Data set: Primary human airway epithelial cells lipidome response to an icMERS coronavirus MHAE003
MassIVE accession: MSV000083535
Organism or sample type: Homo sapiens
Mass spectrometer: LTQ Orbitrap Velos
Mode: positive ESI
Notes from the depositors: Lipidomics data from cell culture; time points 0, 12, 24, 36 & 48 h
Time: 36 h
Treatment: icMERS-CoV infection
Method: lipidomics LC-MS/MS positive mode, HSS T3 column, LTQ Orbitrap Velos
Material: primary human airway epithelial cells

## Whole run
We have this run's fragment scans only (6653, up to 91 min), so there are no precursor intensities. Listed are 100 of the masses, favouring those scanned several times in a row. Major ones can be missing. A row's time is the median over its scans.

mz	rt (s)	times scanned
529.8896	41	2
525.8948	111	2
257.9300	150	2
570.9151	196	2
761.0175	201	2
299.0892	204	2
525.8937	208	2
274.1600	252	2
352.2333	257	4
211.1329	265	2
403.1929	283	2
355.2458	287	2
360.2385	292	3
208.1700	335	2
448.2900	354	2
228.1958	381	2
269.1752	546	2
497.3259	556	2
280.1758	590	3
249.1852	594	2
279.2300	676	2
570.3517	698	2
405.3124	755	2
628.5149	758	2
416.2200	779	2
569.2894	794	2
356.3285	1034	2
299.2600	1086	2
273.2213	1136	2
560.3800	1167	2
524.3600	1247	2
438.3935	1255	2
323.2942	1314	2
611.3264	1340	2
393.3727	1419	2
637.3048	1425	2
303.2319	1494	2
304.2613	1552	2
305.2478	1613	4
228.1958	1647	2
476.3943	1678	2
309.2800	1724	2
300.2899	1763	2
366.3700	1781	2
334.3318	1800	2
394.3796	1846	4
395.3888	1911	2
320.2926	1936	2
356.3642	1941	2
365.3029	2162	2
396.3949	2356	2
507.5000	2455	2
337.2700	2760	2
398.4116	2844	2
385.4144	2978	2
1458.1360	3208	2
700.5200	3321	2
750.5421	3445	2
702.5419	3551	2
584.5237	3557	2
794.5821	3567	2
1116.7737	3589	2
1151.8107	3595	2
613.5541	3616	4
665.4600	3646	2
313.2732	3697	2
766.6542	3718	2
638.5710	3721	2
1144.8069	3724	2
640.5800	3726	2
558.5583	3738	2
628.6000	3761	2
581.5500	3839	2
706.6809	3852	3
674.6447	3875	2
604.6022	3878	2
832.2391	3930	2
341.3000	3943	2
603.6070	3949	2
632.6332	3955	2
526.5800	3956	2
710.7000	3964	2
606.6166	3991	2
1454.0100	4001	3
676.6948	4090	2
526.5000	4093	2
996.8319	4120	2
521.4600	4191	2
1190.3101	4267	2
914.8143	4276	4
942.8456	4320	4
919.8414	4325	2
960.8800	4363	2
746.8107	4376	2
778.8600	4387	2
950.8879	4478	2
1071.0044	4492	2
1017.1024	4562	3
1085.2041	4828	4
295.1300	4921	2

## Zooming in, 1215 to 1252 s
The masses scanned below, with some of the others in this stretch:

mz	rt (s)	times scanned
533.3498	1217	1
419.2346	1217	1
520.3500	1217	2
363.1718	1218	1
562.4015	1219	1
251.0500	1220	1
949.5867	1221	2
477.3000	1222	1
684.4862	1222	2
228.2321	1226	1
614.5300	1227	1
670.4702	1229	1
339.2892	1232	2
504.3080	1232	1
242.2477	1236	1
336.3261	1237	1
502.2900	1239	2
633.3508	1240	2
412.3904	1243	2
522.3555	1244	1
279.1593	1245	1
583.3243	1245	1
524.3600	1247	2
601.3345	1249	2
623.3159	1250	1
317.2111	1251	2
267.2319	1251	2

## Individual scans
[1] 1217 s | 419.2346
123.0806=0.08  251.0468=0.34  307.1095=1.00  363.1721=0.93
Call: [M+H]+ of C24H35O4P; a weak lead is CC(C)(C)c1ccc(OP(=O)(O)Oc2ccccc2C(C)(C)C)c(C(C)(C)C)c1 or something close to it.
Annotated peaks:
- 123.0806 C8H11O+
- 251.0468 C12H12O4P+
- 307.1095 C16H20O4P+
- 363.1721 C20H28O4P+
Possible structures for C24H35O4P [M+H]+ (probability):
- 0.11 CC(C)(C)c1ccc(OP(=O)(O)Oc2ccccc2C(C)(C)C)c(C(C)(C)C)c1
- 0.05 CC(C)(C)c1ccc(OP(=O)(O)Oc2ccc(C(C)(C)C)cc2C(C)(C)C)cc1 (in silico)
- 0.84 other

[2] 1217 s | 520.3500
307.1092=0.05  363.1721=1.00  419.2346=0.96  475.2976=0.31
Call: Best ion formula, uncertain: C30H51NO4P+. This scan alone may not settle the call.
Annotated peaks:
- 307.1092 C16H20O4P+
- 363.1721 C20H28O4P+
- 419.2346 C24H36O4P+
- 475.2976 C28H44O4P+
Possible structures for C30H47O4P [M+NH4]+ (probability):
- 0.39 bis(2,4-ditert-butylphenyl) ethyl phosphate, CCOP(=O)(Oc1ccc(C(C)(C)C)cc1C(C)(C)C)Oc1ccc(C(C)(C)C)cc1C(C)(C)C
- 0.61 other

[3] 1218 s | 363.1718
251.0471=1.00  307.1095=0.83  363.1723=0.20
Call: Best ion formula, uncertain: C20H28O4P+.
Annotated peaks:
- 251.0471 C12H12O4P+
- 307.1095 C16H20O4P+
- 363.1723 precursor
Possible structures for C20H27O4P [M+H]+ (probability):
- 0.23 bis(4-tert-butylphenyl) hydrogen phosphate, CC(C)(C)c1ccc(OP(=O)(O)Oc2ccc(C(C)(C)C)cc2)cc1
- 0.08 bis(2-tert-butylphenyl) hydrogen phosphate, CC(C)(C)c1ccccc1OP(=O)(O)Oc1ccccc1C(C)(C)C
- 0.69 other

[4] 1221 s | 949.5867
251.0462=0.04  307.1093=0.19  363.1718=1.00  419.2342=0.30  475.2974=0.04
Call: Best ion formula, uncertain: C56H87O8P2+.

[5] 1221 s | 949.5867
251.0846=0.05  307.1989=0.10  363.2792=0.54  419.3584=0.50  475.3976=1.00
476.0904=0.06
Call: Best ion formula, uncertain: C56H87O8P2+. This scan alone may not settle the call.

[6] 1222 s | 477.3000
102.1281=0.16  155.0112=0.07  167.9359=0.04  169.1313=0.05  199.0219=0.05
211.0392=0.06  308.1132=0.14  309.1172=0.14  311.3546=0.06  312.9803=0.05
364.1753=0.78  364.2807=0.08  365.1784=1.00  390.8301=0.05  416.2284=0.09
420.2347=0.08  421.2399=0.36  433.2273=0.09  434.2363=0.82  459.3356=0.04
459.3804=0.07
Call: Losses from the precursor: C4H8 to 421.2399. Fragments with one fitting formula: 102.1281 C6H16N+.

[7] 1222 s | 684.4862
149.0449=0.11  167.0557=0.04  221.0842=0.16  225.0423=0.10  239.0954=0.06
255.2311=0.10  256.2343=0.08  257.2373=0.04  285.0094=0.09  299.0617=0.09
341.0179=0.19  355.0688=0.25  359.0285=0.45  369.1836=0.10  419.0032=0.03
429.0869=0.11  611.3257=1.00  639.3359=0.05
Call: Reads as siloxane background ion.

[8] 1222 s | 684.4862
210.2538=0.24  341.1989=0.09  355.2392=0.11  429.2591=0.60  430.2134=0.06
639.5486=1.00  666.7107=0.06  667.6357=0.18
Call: Reads as siloxane background ion. This scan alone may not settle the call.

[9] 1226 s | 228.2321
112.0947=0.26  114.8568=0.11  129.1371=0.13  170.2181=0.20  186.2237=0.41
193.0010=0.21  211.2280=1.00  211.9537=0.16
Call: Best ion formula, uncertain: C14H30NO+. Much of the strong signal is not assigned to this ion.

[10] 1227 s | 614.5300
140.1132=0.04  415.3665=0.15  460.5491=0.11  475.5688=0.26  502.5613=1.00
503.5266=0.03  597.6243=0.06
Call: Reads as inorganic or metal-containing ion.

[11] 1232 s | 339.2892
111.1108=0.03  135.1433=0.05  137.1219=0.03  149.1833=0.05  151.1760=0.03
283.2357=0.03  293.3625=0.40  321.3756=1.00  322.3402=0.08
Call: Ion formula C21H39O3+; adduct and structure open. This scan alone may not settle the call. Much of the strong signal is not assigned to this ion.

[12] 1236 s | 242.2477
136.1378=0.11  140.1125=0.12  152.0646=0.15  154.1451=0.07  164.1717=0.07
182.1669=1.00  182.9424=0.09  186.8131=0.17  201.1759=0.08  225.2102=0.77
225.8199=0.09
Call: Best ion formula, uncertain: C15H32NO+.

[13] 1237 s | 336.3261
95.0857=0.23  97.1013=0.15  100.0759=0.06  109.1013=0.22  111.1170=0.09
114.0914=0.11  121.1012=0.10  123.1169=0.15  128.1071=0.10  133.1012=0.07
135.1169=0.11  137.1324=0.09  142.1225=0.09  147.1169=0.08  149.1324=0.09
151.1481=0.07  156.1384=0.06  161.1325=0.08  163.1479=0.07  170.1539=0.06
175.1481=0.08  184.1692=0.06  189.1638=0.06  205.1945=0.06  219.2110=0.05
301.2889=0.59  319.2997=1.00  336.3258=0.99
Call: Ion formula C22H42NO+; adduct and structure open.
Annotated peaks:
- 95.0857 C7H11+
- 97.1013 C7H13+
- 100.0759 C5H10NO+
- 109.1013 C8H13+
- 111.1170 C8H15+
- 114.0914 C6H12NO+
- 121.1012 C9H13+
- 123.1169 C9H15+
- 128.1071 C7H14NO+
- 133.1012 C10H13+
- 135.1169 C10H15+
- 137.1324 C10H17+
- 142.1225 C8H16NO+
- 147.1169 C11H15+
- 149.1324 C11H17+
- 151.1481 C11H19+
- 156.1384 C9H18NO+
- 161.1325 C12H17+
- 163.1479 C12H19+
- 170.1539 C10H20NO+
- 175.1481 C13H19+
- 184.1692 C11H22NO+
- 205.1945 C15H25+
- 219.2110 C16H27+
- 301.2889 C22H37+
- 319.2997 C22H39O+
- 336.3258 precursor

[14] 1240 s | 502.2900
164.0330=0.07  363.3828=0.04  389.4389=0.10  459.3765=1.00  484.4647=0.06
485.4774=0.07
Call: Ion formula C23H46NNaO7P+; adduct and structure open. This scan alone may not settle the call. Much of the strong signal is not assigned to this ion.

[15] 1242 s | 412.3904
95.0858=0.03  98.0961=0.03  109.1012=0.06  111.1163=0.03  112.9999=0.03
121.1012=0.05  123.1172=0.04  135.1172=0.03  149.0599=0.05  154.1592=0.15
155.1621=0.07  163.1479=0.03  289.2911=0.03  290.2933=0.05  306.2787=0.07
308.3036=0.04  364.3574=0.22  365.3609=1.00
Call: Fragments with one fitting formula: 154.1592 C10H20N+, 109.1012 C8H13+.

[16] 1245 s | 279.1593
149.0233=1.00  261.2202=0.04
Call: [M+H]+ of C16H22O4; a weak lead is Dibutyl phthalate, CCCCOC(=O)c1ccccc1C(=O)OCCCC or something close to it.
Annotated peaks:
- 149.0233 C8H5O3+

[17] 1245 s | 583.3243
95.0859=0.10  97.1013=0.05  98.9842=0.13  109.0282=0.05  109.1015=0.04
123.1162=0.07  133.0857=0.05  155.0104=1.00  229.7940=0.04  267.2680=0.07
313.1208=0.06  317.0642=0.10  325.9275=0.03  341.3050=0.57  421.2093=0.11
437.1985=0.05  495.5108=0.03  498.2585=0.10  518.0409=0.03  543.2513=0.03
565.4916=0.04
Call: Probably LPI 18:0, C27H53O12P, as [M+H-H2O]+.
Annotated peaks:
- 95.0859 C7H11+
- 97.1013 C7H13+
- 98.9842 H4O4P+
- 109.0282 C6H5O2+
- 109.1015 C8H13+
- 123.1162 C9H15+
- 133.0857 C6H13O3+
- 155.0104 C3H8O5P+
- 267.2680 C18H35O+
- 341.3050 C21H41O3+

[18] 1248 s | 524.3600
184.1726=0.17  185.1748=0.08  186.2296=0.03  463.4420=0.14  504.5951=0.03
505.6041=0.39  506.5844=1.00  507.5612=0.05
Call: Best ion formula, uncertain: C26H53NO7P+. The selected precursor is its M+2 isotope peak.

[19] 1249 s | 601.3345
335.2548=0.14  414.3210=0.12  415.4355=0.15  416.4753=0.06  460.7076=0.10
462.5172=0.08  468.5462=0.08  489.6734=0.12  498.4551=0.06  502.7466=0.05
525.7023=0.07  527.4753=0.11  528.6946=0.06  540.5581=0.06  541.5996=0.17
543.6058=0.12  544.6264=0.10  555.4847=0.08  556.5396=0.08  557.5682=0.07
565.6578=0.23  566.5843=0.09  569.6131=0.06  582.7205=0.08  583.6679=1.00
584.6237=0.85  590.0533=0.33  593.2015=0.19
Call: Ion formula C27H54O12P+; adduct and structure open. This ion alone may not settle the call. Much of the strong signal is not assigned to this ion.

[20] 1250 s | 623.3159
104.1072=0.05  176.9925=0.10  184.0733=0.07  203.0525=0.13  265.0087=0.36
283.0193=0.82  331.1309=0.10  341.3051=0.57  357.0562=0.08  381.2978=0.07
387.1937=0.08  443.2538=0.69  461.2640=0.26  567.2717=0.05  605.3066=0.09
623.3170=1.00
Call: Probably LPI 18:0, C27H53O12P, as [M+Na]+.
Annotated peaks:
- 176.9925 C3H7NaO5P+
- 203.0525 C6H12NaO6+
- 265.0087 C6H11NaO8P+
- 283.0193 C6H13NaO9P+
- 341.3051 C21H41O3+
- 387.1937 C17H33NaO6P+
- 443.2538 C21H41NaO6P+
- 461.2640 C21H43NaO7P+
- 605.3066 C27H51NaO11P+
- 623.3170 precursor

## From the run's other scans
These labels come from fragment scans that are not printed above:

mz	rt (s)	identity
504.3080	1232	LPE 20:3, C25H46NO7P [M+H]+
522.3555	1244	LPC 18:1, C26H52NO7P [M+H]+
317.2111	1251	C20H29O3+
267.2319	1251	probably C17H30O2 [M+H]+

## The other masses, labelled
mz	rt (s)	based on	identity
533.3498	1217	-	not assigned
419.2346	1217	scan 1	tentatively CC(C)(C)c1ccc(OP(=O)(O)Oc2ccccc2C(C)(C)C)c(C(C)(C)C)c1 or an isomer, C24H35O4P [M+H]+, usually a lab contaminant
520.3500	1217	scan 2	tentatively C30H51NO4P+
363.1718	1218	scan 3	tentatively C20H28O4P+
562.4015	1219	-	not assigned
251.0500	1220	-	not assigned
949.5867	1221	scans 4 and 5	tentatively C56H87O8P2+
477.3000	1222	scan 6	not assigned
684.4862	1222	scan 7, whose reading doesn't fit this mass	not assigned
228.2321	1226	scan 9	tentatively C14H30NO+ (the spectrum may be mixed)
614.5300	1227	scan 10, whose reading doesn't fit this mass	not assigned
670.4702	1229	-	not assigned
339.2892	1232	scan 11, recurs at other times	probably C21H39O3+ (the spectrum may be mixed) (perhaps background, or a peak's tail)
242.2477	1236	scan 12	tentatively C15H32NO+
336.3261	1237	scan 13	C22H42NO+
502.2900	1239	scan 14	probably C23H46NNaO7P+ (the spectrum may be mixed)
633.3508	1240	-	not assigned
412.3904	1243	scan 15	not assigned
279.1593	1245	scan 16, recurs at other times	tentatively Dibutyl phthalate or an isomer, C16H22O4 [M+H]+, usually a lab contaminant (perhaps background, or a peak's tail)
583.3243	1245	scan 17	likely LPI 18:0, C27H53O12P [M+H-H2O]+
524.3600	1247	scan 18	perhaps an isotope peak of C26H53NO7P+
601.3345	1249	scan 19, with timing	probably [M+H]+ of the molecule that gives 623.3159 (likely LPI 18:0)
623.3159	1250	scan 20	likely LPI 18:0, C27H53O12P [M+Na]+

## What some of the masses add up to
- At 1250 s, 2 masses probably come from one molecule, likely LPI 18:0 (C27H53O12P): 623.3159 [M+Na]+ and 601.3345 [M+H]+.